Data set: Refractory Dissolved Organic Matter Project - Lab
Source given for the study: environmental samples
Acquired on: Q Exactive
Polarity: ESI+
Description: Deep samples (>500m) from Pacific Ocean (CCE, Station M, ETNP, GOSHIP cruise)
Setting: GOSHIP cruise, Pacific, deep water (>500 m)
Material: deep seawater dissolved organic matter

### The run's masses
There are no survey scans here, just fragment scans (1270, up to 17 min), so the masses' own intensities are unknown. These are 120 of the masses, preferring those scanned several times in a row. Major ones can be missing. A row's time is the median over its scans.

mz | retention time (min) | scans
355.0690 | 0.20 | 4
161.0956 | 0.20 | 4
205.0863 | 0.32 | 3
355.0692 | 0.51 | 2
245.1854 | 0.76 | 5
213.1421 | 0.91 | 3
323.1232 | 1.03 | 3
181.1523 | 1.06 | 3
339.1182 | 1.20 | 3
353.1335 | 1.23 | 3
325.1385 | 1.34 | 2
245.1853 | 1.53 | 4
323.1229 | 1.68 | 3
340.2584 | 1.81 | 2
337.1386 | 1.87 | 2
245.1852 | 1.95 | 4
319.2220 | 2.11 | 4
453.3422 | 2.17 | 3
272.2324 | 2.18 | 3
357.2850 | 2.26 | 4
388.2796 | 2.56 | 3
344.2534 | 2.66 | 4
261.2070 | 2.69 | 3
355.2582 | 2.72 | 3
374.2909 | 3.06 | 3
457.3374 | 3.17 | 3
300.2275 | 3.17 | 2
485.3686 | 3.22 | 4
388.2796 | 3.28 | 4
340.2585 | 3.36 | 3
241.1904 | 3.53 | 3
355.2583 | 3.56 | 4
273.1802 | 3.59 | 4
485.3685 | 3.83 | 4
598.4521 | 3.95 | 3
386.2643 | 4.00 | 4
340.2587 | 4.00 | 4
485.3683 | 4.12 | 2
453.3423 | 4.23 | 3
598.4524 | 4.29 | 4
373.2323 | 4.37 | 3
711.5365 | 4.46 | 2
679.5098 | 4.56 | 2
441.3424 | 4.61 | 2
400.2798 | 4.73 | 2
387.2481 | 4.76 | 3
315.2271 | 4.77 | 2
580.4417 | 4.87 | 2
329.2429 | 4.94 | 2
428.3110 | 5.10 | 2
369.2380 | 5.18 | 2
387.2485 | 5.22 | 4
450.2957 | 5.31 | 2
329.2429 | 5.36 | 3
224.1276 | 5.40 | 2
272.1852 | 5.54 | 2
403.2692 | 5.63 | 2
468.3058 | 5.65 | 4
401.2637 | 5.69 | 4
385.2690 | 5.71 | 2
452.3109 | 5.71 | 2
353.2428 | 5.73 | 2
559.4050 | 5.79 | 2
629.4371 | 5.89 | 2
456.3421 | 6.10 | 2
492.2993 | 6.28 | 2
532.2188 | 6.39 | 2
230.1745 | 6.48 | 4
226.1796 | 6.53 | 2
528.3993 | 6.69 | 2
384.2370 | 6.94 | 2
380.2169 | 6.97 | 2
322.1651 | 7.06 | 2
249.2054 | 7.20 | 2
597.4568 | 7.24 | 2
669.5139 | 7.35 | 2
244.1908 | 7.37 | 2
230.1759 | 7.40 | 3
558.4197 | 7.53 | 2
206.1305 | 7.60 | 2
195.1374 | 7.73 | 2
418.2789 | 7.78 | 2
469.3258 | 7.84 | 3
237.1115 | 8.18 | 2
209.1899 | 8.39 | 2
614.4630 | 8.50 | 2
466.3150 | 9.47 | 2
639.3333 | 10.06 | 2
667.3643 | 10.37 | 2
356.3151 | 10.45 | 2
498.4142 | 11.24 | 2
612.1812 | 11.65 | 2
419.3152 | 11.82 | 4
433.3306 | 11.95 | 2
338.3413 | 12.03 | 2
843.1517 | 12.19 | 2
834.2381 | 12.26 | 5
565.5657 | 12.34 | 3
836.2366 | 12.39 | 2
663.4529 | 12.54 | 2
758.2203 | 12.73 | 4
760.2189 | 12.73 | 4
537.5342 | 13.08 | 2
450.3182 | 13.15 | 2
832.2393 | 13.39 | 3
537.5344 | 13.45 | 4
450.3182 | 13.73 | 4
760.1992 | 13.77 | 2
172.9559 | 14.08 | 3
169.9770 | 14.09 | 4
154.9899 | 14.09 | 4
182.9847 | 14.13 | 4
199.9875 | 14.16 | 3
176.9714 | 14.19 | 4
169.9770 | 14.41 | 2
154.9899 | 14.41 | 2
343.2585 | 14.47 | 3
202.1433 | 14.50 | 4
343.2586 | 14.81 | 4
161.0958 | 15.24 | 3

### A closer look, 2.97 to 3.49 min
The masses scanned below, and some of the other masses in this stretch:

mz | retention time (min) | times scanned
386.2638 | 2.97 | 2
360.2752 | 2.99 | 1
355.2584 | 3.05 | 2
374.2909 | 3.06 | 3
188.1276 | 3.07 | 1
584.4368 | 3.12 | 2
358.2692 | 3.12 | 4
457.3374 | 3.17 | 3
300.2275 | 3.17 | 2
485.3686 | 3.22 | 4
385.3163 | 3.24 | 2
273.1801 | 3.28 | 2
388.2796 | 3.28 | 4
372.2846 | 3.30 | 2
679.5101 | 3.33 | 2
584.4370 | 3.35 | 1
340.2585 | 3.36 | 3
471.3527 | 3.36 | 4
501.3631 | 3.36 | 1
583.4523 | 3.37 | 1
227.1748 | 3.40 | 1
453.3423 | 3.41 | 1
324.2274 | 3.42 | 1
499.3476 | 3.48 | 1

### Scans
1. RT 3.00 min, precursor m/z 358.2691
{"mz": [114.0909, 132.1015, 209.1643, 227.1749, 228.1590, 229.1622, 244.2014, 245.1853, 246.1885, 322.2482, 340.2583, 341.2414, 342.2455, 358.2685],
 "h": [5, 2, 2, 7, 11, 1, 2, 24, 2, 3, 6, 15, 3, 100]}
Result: [M+H]+ of C18H35N3O4, probably 6-[6-(6-aminohexanoylamino)hexanoylamino]hexanoic acid, NCCCCCC(=O)NCCCCCC(=O)NCCCCCC(=O)O.
Candidates for C18H35N3O4 [M+H]+, with the chance of each: 6-[6-(6-aminohexanoylamino)hexanoylamino]hexanoic acid, NCCCCCC(=O)NCCCCCC(=O)NCCCCCC(=O)O, p=0.78 | not listed, p=0.22
Peak formulas, by exact mass: 358.2685 = C18H36N3O4+ precursor | 341.2414 = C18H33N2O4+ | 340.2583 = C18H34N3O3+ | 322.2482 = C18H32N3O2+ | 245.1853 = C12H25N2O3+ | 244.2014 = C12H26N3O2+ | 228.1590 = C12H22NO3+ | 227.1749 = C12H23N2O2+ | 209.1643 = C12H21N2O+ | 132.1015 = C6H14NO2+ | 114.0909 = C6H12NO+

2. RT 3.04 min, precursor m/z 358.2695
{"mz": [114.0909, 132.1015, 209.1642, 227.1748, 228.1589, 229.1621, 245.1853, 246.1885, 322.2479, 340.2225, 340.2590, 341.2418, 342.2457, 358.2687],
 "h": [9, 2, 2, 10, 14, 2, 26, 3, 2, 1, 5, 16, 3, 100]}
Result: [M+H]+ of C18H35N3O4, probably 6-[6-(6-aminohexanoylamino)hexanoylamino]hexanoic acid, NCCCCCC(=O)NCCCCCC(=O)NCCCCCC(=O)O.
Candidates for C18H35N3O4 [M+H]+, with the chance of each: 6-[6-(6-aminohexanoylamino)hexanoylamino]hexanoic acid, NCCCCCC(=O)NCCCCCC(=O)NCCCCCC(=O)O, p=0.77 | not listed, p=0.23
Peak formulas, by exact mass: 358.2687 = C18H36N3O4+ precursor | 341.2418 = C18H33N2O4+ | 340.2590 = C18H34N3O3+ | 322.2479 = C18H32N3O2+ | 245.1853 = C12H25N2O3+ | 228.1589 = C12H22NO3+ | 227.1748 = C12H23N2O2+ | 209.1642 = C12H21N2O+ | 132.1015 = C6H14NO2+ | 114.0909 = C6H12NO+

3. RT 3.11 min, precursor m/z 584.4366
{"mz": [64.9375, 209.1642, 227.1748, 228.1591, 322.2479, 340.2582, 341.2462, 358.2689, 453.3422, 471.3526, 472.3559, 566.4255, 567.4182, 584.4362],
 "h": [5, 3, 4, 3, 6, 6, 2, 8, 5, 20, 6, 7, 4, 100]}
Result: [M+H]+ of C30H57N5O6, probably NCCCCCC(=O)NCCCCCC(=O)NCCCCCC(=O)NCCCCCC(=O)NCCCCCC(=O)O.
Candidates for C30H57N5O6 [M+H]+, with the chance of each: NCCCCCC(=O)NCCCCCC(=O)NCCCCCC(=O)NCCCCCC(=O)NCCCCCC(=O)O, p=0.74 | not listed, p=0.26
Peak formulas, by exact mass: 584.4362 = C30H58N5O6+ precursor | 566.4255 = C30H56N5O5+ | 471.3526 = C24H47N4O5+ | 453.3422 = C24H45N4O4+ | 358.2689 = C18H36N3O4+ | 340.2582 = C18H34N3O3+ | 322.2479 = C18H32N3O2+ | 228.1591 = C12H22NO3+ | 227.1748 = C12H23N2O2+ | 209.1642 = C12H21N2O+

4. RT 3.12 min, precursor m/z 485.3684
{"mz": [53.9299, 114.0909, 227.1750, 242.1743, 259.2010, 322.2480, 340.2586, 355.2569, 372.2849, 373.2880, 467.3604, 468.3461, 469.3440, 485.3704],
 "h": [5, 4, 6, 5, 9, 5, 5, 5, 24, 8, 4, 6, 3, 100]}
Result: Likely formula C25H48N4O5 ([M+H]+, ion C25H49N4O5+).
Candidates for C25H48N4O5 [M+H]+, with the chance of each: COC(=O)CCCCCNC(=O)CCCCCNC(=O)CCCCCNC(=O)CCCCCN (in silico), p=0.21 | not listed, p=0.79
Peak formulas, by exact mass: 485.3704 = C25H49N4O5+ precursor | 372.2849 = C19H38N3O4+ | 355.2569 = C19H35N2O4+ | 340.2586 = C18H34N3O3+ | 322.2480 = C18H32N3O2+ | 259.2010 = C13H27N2O3+ | 242.1743 = C13H24NO3+ | 227.1750 = C12H23N2O2+ | 114.0909 = C6H12NO+

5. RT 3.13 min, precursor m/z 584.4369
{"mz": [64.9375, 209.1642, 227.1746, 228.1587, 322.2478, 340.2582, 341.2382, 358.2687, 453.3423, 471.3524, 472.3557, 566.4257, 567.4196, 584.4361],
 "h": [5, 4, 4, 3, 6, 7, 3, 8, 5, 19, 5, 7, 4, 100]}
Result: [M+H]+ of C30H57N5O6, probably NCCCCCC(=O)NCCCCCC(=O)NCCCCCC(=O)NCCCCCC(=O)NCCCCCC(=O)O.
Candidates for C30H57N5O6 [M+H]+, with the chance of each: NCCCCCC(=O)NCCCCCC(=O)NCCCCCC(=O)NCCCCCC(=O)NCCCCCC(=O)O, p=0.74 | not listed, p=0.26
Peak formulas, by exact mass: 584.4361 = C30H58N5O6+ precursor | 566.4257 = C30H56N5O5+ | 471.3524 = C24H47N4O5+ | 453.3423 = C24H45N4O4+ | 358.2687 = C18H36N3O4+ | 341.2382 = C13H33N4O6+ | 340.2582 = C18H34N3O3+ | 322.2478 = C18H32N3O2+ | 228.1587 = C12H22NO3+ | 227.1746 = C12H23N2O2+ | 209.1642 = C12H21N2O+

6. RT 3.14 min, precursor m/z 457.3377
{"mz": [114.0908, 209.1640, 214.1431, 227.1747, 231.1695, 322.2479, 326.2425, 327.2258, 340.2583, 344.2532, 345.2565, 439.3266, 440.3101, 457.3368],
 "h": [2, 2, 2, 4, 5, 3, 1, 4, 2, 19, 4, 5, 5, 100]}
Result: Likely formula C23H44N4O5 ([M+H]+, ion C23H45N4O5+).
Peak formulas, by exact mass: 457.3368 = C23H45N4O5+ precursor | 440.3101 = C23H42N3O5+ | 439.3266 = C23H43N4O4+ | 344.2532 = C17H34N3O4+ | 340.2583 = C18H34N3O3+ | 327.2258 = C17H31N2O4+ | 326.2425 = C17H32N3O3+ | 322.2479 = C18H32N3O2+ | 231.1695 = C11H23N2O3+ | 227.1747 = C12H23N2O2+ | 214.1431 = C11H20NO3+ | 209.1640 = C12H21N2O+ | 114.0908 = C6H12NO+

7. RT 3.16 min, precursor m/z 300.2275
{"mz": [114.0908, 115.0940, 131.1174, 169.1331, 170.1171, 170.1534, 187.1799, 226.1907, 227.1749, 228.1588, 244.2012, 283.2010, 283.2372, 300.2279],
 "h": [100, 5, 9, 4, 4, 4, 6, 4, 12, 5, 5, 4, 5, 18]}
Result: Likely formula C15H29N3O3 ([M+H]+, ion C15H30N3O3+).
Peak formulas, by exact mass: 300.2279 = C15H30N3O3+ precursor | 244.2012 = C12H26N3O2+ | 228.1588 = C12H22NO3+ | 227.1749 = C12H23N2O2+ | 187.1799 = C10H23N2O+ | 170.1534 = C10H20NO+ | 170.1171 = C9H16NO2+ | 169.1331 = C9H17N2O+ | 131.1174 = C6H15N2O+ | 114.0908 = C6H12NO+

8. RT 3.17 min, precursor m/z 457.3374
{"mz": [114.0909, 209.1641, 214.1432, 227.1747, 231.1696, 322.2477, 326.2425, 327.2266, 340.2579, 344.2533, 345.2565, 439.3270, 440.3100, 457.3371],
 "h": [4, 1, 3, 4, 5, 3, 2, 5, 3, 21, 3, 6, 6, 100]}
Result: Likely formula C23H44N4O5 ([M+H]+, ion C23H45N4O5+).
Peak formulas, by exact mass: 457.3371 = C23H45N4O5+ precursor | 440.3100 = C23H42N3O5+ | 439.3270 = C23H43N4O4+ | 344.2533 = C17H34N3O4+ | 340.2579 = C18H34N3O3+ | 327.2266 = C17H31N2O4+ | 326.2425 = C17H32N3O3+ | 322.2477 = C18H32N3O2+ | 231.1696 = C11H23N2O3+ | 227.1747 = C12H23N2O2+ | 214.1432 = C11H20NO3+ | 209.1641 = C12H21N2O+ | 114.0909 = C6H12NO+

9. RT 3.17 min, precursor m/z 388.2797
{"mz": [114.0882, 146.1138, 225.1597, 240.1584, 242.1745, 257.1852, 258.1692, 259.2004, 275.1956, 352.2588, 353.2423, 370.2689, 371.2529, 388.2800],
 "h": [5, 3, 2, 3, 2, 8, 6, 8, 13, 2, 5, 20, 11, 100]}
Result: Likely formula C19H37N3O5 ([M+H]+, ion C19H38N3O5+).
Peak formulas, by exact mass: 388.2800 = C19H38N3O5+ precursor | 371.2529 = C19H35N2O5+ | 370.2689 = C19H36N3O4+ | 353.2423 = C19H33N2O4+ | 352.2588 = C19H34N3O3+ | 275.1956 = C13H27N2O4+ | 259.2004 = C13H27N2O3+ | 258.1692 = C13H24NO4+ | 257.1852 = C13H25N2O3+ | 242.1745 = C13H24NO3+ | 240.1584 = C13H22NO3+ | 225.1597 = C12H21N2O2+

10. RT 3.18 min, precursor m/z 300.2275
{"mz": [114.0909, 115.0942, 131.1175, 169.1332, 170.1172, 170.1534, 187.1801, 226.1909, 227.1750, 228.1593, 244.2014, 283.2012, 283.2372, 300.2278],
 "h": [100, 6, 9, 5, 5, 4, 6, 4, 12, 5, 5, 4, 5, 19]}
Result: Likely formula C15H29N3O3 ([M+H]+, ion C15H30N3O3+).
Peak formulas, by exact mass: 300.2278 = C15H30N3O3+ precursor | 283.2012 = C15H27N2O3+ | 244.2014 = C12H26N3O2+ | 228.1593 = C12H22NO3+ | 227.1750 = C12H23N2O2+ | 187.1801 = C10H23N2O+ | 170.1534 = C10H20NO+ | 170.1172 = C9H16NO2+ | 169.1332 = C9H17N2O+ | 131.1175 = C6H15N2O+ | 114.0909 = C6H12NO+

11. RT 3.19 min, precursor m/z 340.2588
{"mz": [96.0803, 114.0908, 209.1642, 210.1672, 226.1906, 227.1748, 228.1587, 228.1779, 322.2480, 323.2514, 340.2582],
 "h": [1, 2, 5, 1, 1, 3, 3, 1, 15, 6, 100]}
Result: [M+H]+ of C18H33N3O3, probably O=C1CCCCCNC(=O)CCCCCNC(=O)CCCCCN1.
Candidates for C18H33N3O3 [M+H]+, with the chance of each: O=C1CCCCCNC(=O)CCCCCNC(=O)CCCCCN1, p=0.75 | not listed, p=0.25
Peak formulas, by exact mass: 340.2582 = C18H34N3O3+ precursor | 322.2480 = C18H32N3O2+ | 228.1587 = C12H22NO3+ | 227.1748 = C12H23N2O2+ | 209.1642 = C12H21N2O+ | 114.0908 = C6H12NO+ | 96.0803 = C6H10N+

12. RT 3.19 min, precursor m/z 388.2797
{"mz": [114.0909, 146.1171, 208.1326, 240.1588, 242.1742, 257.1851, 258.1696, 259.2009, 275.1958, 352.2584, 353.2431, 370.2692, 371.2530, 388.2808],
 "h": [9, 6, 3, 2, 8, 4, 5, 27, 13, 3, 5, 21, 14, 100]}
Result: Likely formula C19H37N3O5 ([M+H]+, ion C19H38N3O5+).
Peak formulas, by exact mass: 388.2808 = C19H38N3O5+ precursor | 371.2530 = C19H35N2O5+ | 370.2692 = C19H36N3O4+ | 353.2431 = C19H33N2O4+ | 352.2584 = C19H34N3O3+ | 275.1958 = C13H27N2O4+ | 259.2009 = C13H27N2O3+ | 258.1696 = C13H24NO4+ | 257.1851 = C13H25N2O3+ | 242.1742 = C13H24NO3+ | 240.1588 = C13H22NO3+ | 208.1326 = C12H18NO2+ | 146.1171 = C7H16NO2+ | 114.0909 = C6H12NO+

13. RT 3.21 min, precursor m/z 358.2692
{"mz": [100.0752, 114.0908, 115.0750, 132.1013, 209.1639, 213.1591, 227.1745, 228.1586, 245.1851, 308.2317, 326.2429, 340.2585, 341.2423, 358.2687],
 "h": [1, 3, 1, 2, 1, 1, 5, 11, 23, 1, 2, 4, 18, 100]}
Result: The ion is C18H36N3O4+.
Peak formulas, by exact mass: 358.2687 = C18H36N3O4+ precursor | 341.2423 = C18H33N2O4+ | 340.2585 = C18H34N3O3+ | 326.2429 = C17H32N3O3+ | 245.1851 = C12H25N2O3+ | 228.1586 = C12H22NO3+ | 227.1745 = C12H23N2O2+ | 132.1013 = C6H14NO2+ | 115.0750 = C6H11O2+ | 114.0908 = C6H12NO+

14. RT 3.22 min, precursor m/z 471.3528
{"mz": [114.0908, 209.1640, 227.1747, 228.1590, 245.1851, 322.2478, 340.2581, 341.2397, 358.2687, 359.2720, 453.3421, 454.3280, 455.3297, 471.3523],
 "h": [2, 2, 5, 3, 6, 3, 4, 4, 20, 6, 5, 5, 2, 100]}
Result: Tentatively NCCCCCC(=O)NCCCCCC(=O)NCCCCCC(=O)NCCCCCC(=O)O or a related isomer (C24H46N4O5, [M+H]+).
Candidates for C24H46N4O5 [M+H]+, with the chance of each: NCCCCCC(=O)NCCCCCC(=O)NCCCCCC(=O)NCCCCCC(=O)O, p=0.44 | not listed, p=0.56
Peak formulas, by exact mass: 471.3523 = C24H47N4O5+ precursor | 453.3421 = C24H45N4O4+ | 358.2687 = C18H36N3O4+ | 340.2581 = C18H34N3O3+ | 322.2478 = C18H32N3O2+ | 245.1851 = C12H25N2O3+ | 228.1590 = C12H22NO3+ | 227.1747 = C12H23N2O2+ | 209.1640 = C12H21N2O+ | 114.0908 = C6H12NO+

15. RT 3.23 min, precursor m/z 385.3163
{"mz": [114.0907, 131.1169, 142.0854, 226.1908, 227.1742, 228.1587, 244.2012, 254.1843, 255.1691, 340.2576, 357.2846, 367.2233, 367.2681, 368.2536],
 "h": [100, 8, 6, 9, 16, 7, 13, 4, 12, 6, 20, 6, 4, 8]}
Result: Precursor loses C2H4 to 357.2846. Fragments with one fitting formula: 142.0854 C7H12NO2+, 114.0907 C6H12NO+. Ranked ion formulas (unconfirmed): C20H41N4O3+ 0.29. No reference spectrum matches.

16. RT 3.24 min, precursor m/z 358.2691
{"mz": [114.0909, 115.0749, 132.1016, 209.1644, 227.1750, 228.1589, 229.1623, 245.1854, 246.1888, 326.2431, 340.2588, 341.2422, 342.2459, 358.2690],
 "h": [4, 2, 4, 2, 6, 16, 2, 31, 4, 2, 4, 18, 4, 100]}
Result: The ion is C18H36N3O4+.
Peak formulas, by exact mass: 358.2690 = C18H36N3O4+ precursor | 341.2422 = C18H33N2O4+ | 340.2588 = C18H34N3O3+ | 326.2431 = C17H32N3O3+ | 245.1854 = C12H25N2O3+ | 228.1589 = C12H22NO3+ | 227.1750 = C12H23N2O2+ | 209.1644 = C12H21N2O+ | 132.1016 = C6H14NO2+ | 115.0749 = C6H11O2+ | 114.0909 = C6H12NO+

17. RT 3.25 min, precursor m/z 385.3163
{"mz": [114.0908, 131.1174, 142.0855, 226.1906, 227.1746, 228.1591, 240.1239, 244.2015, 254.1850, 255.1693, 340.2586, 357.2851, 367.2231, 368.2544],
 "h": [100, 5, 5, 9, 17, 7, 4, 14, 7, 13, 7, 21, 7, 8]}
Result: Precursor loses C2H4 to 357.2851. Fragments with one fitting formula: 114.0908 C6H12NO+. Ranked ion formulas (unconfirmed): C20H41N4O3+ 0.34. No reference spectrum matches.

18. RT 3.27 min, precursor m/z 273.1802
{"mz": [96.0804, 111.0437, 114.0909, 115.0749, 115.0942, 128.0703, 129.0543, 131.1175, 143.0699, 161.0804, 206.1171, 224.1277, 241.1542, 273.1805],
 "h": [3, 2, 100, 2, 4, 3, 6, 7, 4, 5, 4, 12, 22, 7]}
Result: Likely formula C13H24N2O4 ([M+H]+, ion C13H25N2O4+).
Candidates for C13H24N2O4 [M+H]+, with the chance of each: NC(=O)CCCCCNC(=O)CCCCCC(=O)O (in silico), p=0.07 | COC(=O)CCCCC(=O)NCCCCCC(N)=O (in silico), p=0.05 | not listed, p=0.88
Peak formulas, by exact mass: 273.1805 = C13H25N2O4+ precursor | 241.1542 = C12H21N2O3+ | 224.1277 = C12H18NO3+ | 161.0804 = C7H13O4+ | 143.0699 = C7H11O3+ | 131.1175 = C6H15N2O+ | 129.0543 = C6H9O3+ | 114.0909 = C6H12NO+

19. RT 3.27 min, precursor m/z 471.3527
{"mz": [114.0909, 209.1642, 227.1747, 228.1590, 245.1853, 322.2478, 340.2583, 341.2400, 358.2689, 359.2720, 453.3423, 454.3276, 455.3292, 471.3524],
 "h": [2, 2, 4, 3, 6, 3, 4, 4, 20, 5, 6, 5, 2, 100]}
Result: Tentatively NCCCCCC(=O)NCCCCCC(=O)NCCCCCC(=O)NCCCCCC(=O)O or a related isomer (C24H46N4O5, [M+H]+).
Candidates for C24H46N4O5 [M+H]+, with the chance of each: NCCCCCC(=O)NCCCCCC(=O)NCCCCCC(=O)NCCCCCC(=O)O, p=0.44 | not listed, p=0.56
Peak formulas, by exact mass: 471.3524 = C24H47N4O5+ precursor | 454.3276 = C24H44N3O5+ | 453.3423 = C24H45N4O4+ | 358.2689 = C18H36N3O4+ | 340.2583 = C18H34N3O3+ | 322.2478 = C18H32N3O2+ | 245.1853 = C12H25N2O3+ | 228.1590 = C12H22NO3+ | 227.1747 = C12H23N2O2+ | 209.1642 = C12H21N2O+ | 114.0909 = C6H12NO+

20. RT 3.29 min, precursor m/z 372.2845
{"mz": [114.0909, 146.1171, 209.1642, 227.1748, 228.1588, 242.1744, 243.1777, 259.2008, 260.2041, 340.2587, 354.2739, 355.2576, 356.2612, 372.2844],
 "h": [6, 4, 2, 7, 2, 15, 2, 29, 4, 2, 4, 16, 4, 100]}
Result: The ion is C19H38N3O4+. May be an in-source fragment.
Peak formulas, by exact mass: 372.2844 = C19H38N3O4+ precursor | 355.2576 = C19H35N2O4+ | 354.2739 = C19H36N3O3+ | 340.2587 = C18H34N3O3+ | 259.2008 = C13H27N2O3+ | 242.1744 = C13H24NO3+ | 228.1588 = C12H22NO3+ | 227.1748 = C12H23N2O2+ | 209.1642 = C12H21N2O+ | 146.1171 = C7H16NO2+ | 114.0909 = C6H12NO+

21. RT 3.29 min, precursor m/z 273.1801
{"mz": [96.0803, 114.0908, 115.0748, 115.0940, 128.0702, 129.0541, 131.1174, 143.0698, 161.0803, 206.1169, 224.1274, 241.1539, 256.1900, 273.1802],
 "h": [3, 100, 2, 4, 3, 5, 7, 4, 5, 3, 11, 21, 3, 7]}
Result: Likely formula C13H24N2O4 ([M+H]+, ion C13H25N2O4+).
Candidates for C13H24N2O4 [M+H]+, with the chance of each: NC(=O)CCCCCNC(=O)CCCCCC(=O)O (in silico), p=0.07 | COC(=O)CCCCC(=O)NCCCCCC(N)=O (in silico), p=0.05 | not listed, p=0.88
Peak formulas, by exact mass: 273.1802 = C13H25N2O4+ precursor | 241.1539 = C12H21N2O3+ | 224.1274 = C12H18NO3+ | 161.0803 = C7H13O4+ | 143.0698 = C7H11O3+ | 131.1174 = C6H15N2O+ | 129.0541 = C6H9O3+ | 114.0908 = C6H12NO+

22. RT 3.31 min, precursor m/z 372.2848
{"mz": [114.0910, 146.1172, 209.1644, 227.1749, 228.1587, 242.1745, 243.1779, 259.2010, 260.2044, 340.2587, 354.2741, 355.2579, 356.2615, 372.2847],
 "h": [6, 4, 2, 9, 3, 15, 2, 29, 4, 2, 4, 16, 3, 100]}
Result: The ion is C19H38N3O4+. May be an in-source fragment.
Peak formulas, by exact mass: 372.2847 = C19H38N3O4+ precursor | 355.2579 = C19H35N2O4+ | 354.2741 = C19H36N3O3+ | 340.2587 = C18H34N3O3+ | 259.2010 = C13H27N2O3+ | 242.1745 = C13H24NO3+ | 228.1587 = C12H22NO3+ | 227.1749 = C12H23N2O2+ | 209.1644 = C12H21N2O+ | 146.1172 = C7H16NO2+ | 114.0910 = C6H12NO+

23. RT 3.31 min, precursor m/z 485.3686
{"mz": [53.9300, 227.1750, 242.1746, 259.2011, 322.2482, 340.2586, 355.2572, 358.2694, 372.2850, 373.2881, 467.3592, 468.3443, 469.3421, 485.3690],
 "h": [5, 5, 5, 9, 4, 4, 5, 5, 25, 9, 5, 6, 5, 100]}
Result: Likely formula C25H48N4O5 ([M+H]+, ion C25H49N4O5+).
Candidates for C25H48N4O5 [M+H]+, with the chance of each: COC(=O)CCCCCNC(=O)CCCCCNC(=O)CCCCCNC(=O)CCCCCN (in silico), p=0.21 | not listed, p=0.79
Peak formulas, by exact mass: 485.3690 = C25H49N4O5+ precursor | 467.3592 = C25H47N4O4+ | 372.2850 = C19H38N3O4+ | 358.2694 = C18H36N3O4+ | 355.2572 = C19H35N2O4+ | 340.2586 = C18H34N3O3+ | 322.2482 = C18H32N3O2+ | 259.2011 = C13H27N2O3+ | 242.1746 = C13H24NO3+ | 227.1750 = C12H23N2O2+

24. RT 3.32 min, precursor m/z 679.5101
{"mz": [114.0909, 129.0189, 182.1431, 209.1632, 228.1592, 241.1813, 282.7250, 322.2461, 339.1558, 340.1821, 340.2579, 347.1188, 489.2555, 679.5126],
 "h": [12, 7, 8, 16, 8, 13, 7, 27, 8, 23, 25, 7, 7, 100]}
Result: Appears at about the same time as scan 11, and together they fit one molecule, C18H33N3O3, as [M+H]+ there and [2M+H]+ here. So this ion is probably C36H67N6O6+.
Peak formulas, by exact mass: 679.5126 = C36H67N6O6+ precursor | 340.2579 = C18H34N3O3+ | 340.1821 = C25H24O+• | 339.1558 = C17H19N6O2+ | 241.1813 = C17H23N+• | 228.1592 = C12H22NO3+ | 209.1632 = C12H21N2O+ | 114.0909 = C6H12NO+

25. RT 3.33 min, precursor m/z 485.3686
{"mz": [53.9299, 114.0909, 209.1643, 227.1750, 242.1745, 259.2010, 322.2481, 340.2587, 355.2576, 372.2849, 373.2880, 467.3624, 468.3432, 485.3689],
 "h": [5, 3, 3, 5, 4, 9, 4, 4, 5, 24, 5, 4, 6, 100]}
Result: Likely formula C25H48N4O5 ([M+H]+, ion C25H49N4O5+).
Candidates for C25H48N4O5 [M+H]+, with the chance of each: COC(=O)CCCCCNC(=O)CCCCCNC(=O)CCCCCNC(=O)CCCCCN (in silico), p=0.21 | not listed, p=0.79
Peak formulas, by exact mass: 485.3689 = C25H49N4O5+ precursor | 468.3432 = C25H46N3O5+ | 372.2849 = C19H38N3O4+ | 355.2576 = C19H35N2O4+ | 340.2587 = C18H34N3O3+ | 322.2481 = C18H32N3O2+ | 259.2010 = C13H27N2O3+ | 242.1745 = C13H24NO3+ | 227.1750 = C12H23N2O2+ | 209.1643 = C12H21N2O+ | 114.0909 = C6H12NO+

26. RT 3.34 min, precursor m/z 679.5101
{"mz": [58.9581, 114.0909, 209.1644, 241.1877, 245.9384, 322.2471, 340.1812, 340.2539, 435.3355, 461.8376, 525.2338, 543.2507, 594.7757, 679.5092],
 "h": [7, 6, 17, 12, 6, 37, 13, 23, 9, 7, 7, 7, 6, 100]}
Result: Elutes with scan 11, and the two masses fit one molecule, C18H33N3O3, as [M+H]+ there and [2M+H]+ here. So this ion is probably C36H67N6O6+.
Peak formulas, by exact mass: 679.5092 = C36H67N6O6+ precursor | 340.2539 = C13H34N5O5+ | 340.1812 = C25H24O+• | 322.2471 = C18H32N3O2+ | 209.1644 = C12H21N2O+ | 114.0909 = C6H12NO+

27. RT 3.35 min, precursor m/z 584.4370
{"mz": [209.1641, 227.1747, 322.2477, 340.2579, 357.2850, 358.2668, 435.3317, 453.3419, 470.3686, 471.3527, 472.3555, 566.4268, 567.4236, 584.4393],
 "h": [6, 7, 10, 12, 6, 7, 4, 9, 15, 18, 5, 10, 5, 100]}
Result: Precursor loses H2O to 566.4268. No formula scored well. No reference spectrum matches.

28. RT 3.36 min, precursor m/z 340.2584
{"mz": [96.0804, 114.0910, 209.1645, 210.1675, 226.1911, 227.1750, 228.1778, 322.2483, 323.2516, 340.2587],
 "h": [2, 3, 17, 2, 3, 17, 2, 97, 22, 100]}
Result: The ion is C18H34N3O3+.
Peak formulas, by exact mass: 340.2587 = C18H34N3O3+ precursor | 322.2483 = C18H32N3O2+ | 227.1750 = C12H23N2O2+ | 209.1645 = C12H21N2O+

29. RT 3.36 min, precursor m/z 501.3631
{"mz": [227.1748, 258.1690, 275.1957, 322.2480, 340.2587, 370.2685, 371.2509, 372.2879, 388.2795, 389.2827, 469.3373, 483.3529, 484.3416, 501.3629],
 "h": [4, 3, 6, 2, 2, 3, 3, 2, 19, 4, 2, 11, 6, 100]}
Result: Tentative composition C25H49N4O6+.
Peak formulas, by exact mass: 501.3629 = C25H49N4O6+ precursor | 483.3529 = C25H47N4O5+ | 469.3373 = C24H45N4O5+ | 388.2795 = C19H38N3O5+ | 372.2879 = C24H38NO2+ | 370.2685 = C19H36N3O4+ | 340.2587 = C18H34N3O3+ | 322.2480 = C18H32N3O2+ | 275.1957 = C13H27N2O4+ | 258.1690 = C13H24NO4+ | 227.1748 = C12H23N2O2+

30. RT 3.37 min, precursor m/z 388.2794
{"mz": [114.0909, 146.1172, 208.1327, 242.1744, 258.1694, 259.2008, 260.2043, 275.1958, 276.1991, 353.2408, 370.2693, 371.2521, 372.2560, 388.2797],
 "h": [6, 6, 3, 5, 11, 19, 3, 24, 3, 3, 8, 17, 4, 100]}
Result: The ion is C19H38N3O5+.
Peak formulas, by exact mass: 388.2797 = C19H38N3O5+ precursor | 371.2521 = C19H35N2O5+ | 370.2693 = C19H36N3O4+ | 353.2408 = C19H33N2O4+ | 275.1958 = C13H27N2O4+ | 259.2008 = C13H27N2O3+ | 258.1694 = C13H24NO4+ | 242.1744 = C13H24NO3+ | 208.1327 = C12H18NO2+ | 146.1172 = C7H16NO2+ | 114.0909 = C6H12NO+

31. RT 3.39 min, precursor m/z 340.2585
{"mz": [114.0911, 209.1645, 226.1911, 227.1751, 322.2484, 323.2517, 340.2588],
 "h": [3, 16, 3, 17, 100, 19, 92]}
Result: The ion is C18H34N3O3+.
Peak formulas, by exact mass: 340.2588 = C18H34N3O3+ precursor | 322.2484 = C18H32N3O2+ | 227.1751 = C12H23N2O2+ | 209.1645 = C12H21N2O+

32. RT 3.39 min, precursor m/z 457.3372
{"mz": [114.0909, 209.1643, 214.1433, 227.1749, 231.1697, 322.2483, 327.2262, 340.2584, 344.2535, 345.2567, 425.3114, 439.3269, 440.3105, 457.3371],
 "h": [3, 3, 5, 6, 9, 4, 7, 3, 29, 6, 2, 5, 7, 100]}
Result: Likely formula C23H44N4O5 ([M+H]+, ion C23H45N4O5+).
Peak formulas, by exact mass: 457.3371 = C23H45N4O5+ precursor | 440.3105 = C23H42N3O5+ | 439.3269 = C23H43N4O4+ | 425.3114 = C22H41N4O4+ | 344.2535 = C17H34N3O4+ | 340.2584 = C18H34N3O3+ | 327.2262 = C17H31N2O4+ | 322.2483 = C18H32N3O2+ | 231.1697 = C11H23N2O3+ | 227.1749 = C12H23N2O2+ | 214.1433 = C11H20NO3+ | 209.1643 = C12H21N2O+ | 114.0909 = C6H12NO+

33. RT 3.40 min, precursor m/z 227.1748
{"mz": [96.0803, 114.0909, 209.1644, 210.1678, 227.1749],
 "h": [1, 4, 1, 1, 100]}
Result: The ion is C12H23N2O2+.
Peak formulas, by exact mass: 227.1749 = C12H23N2O2+ precursor | 209.1644 = C12H21N2O+ | 114.0909 = C6H12NO+ | 96.0803 = C6H10N+

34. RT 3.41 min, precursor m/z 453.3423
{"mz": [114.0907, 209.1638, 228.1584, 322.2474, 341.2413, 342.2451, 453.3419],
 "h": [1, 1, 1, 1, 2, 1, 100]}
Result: Tentative composition C24H45N4O4+.
Peak formulas, by exact mass: 453.3419 = C24H45N4O4+ precursor | 341.2413 = C18H33N2O4+ | 322.2474 = C18H32N3O2+ | 228.1584 = C12H22NO3+ | 209.1638 = C12H21N2O+ | 114.0907 = C6H12NO+

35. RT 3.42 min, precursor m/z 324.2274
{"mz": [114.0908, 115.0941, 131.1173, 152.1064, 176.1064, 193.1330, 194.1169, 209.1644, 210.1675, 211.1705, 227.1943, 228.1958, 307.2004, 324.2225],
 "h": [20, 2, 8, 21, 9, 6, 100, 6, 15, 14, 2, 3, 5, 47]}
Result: Likely formula C17H29N3O3 ([M+H]+, ion C17H30N3O3+).
Peak formulas, by exact mass: 307.2004 = C17H27N2O3+ | 209.1644 = C12H21N2O+ | 194.1169 = C11H16NO2+ | 193.1330 = C11H17N2O+ | 176.1064 = C11H14NO+ | 152.1064 = C9H14NO+ | 131.1173 = C6H15N2O+ | 114.0908 = C6H12NO+

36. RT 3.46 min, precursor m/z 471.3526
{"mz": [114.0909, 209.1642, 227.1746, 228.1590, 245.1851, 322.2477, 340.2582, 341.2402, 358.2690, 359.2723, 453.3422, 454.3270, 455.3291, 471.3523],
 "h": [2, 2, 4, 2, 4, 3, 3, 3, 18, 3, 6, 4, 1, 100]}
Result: Tentatively NCCCCCC(=O)NCCCCCC(=O)NCCCCCC(=O)NCCCCCC(=O)O (C24H46N4O5, [M+H]+).
Candidates for C24H46N4O5 [M+H]+, with the chance of each: NCCCCCC(=O)NCCCCCC(=O)NCCCCCC(=O)NCCCCCC(=O)O, p=0.67 | not listed, p=0.33
Peak formulas, by exact mass: 471.3523 = C24H47N4O5+ precursor | 454.3270 = C24H44N3O5+ | 453.3422 = C24H45N4O4+ | 358.2690 = C18H36N3O4+ | 340.2582 = C18H34N3O3+ | 322.2477 = C18H32N3O2+ | 245.1851 = C12H25N2O3+ | 228.1590 = C12H22NO3+ | 227.1746 = C12H23N2O2+ | 209.1642 = C12H21N2O+ | 114.0909 = C6H12NO+

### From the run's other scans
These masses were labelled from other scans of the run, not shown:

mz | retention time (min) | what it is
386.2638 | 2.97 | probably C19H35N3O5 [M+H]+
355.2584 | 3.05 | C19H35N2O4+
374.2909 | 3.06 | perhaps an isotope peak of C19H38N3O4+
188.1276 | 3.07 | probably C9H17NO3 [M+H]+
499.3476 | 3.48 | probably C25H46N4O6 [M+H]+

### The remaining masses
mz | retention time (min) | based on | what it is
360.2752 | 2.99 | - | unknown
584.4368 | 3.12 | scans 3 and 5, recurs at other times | likely NCCCCCC(=O)NCCCCCC(=O)NCCCCCC(=O)NCCCCCC(=O)NCCCCCC(=O)O, C30H57N5O6 [M+H]+, usually a lab contaminant (perhaps background, or a peak's tail)
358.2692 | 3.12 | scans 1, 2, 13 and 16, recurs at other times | likely 6-[6-(6-aminohexanoylamino)hexanoylamino]hexanoic acid, C18H35N3O4 [M+H]+, usually a lab contaminant (perhaps background, or a peak's tail)
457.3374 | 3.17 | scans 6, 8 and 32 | probably C23H44N4O5 [M+H]+
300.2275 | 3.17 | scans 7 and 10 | probably C15H29N3O3 [M+H]+
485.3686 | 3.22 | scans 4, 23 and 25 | probably C25H48N4O5 [M+H]+
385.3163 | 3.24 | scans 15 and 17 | unknown
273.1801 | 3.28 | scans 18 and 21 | probably C13H24N2O4 [M+H]+
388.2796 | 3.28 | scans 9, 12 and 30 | probably C19H37N3O5 [M+H]+
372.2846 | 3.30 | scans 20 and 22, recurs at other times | C19H38N3O4+ (perhaps background, or a peak's tail)
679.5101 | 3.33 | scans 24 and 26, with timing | probably [2M+H]+ of the molecule that gives 340.2585 (likely O=C1CCCCCNC(=O)CCCCCNC(=O)CCCCCN1), usually a lab contaminant
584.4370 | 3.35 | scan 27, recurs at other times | unknown (perhaps background, or a peak's tail)
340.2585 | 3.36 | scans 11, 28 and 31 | likely O=C1CCCCCNC(=O)CCCCCNC(=O)CCCCCN1, C18H33N3O3 [M+H]+, usually a lab contaminant
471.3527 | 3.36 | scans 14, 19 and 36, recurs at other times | tentatively NCCCCCC(=O)NCCCCCC(=O)NCCCCCC(=O)NCCCCCC(=O)O or an isomer, C24H46N4O5 [M+H]+, usually a lab contaminant (perhaps background, or a peak's tail)
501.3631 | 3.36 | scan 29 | tentatively C25H49N4O6+
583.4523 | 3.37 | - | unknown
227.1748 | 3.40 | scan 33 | C12H23N2O2+
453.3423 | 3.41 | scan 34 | tentatively C24H45N4O4+
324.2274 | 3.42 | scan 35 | probably C17H29N3O3 [M+H]+

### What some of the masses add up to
- At 3.36 min, 2 masses probably come from one molecule, likely O=C1CCCCCNC(=O)CCCCCNC(=O)CCCCCN1 (C18H33N3O3), usually a lab contaminant: 340.2585 [M+H]+ and 679.5101 [2M+H]+.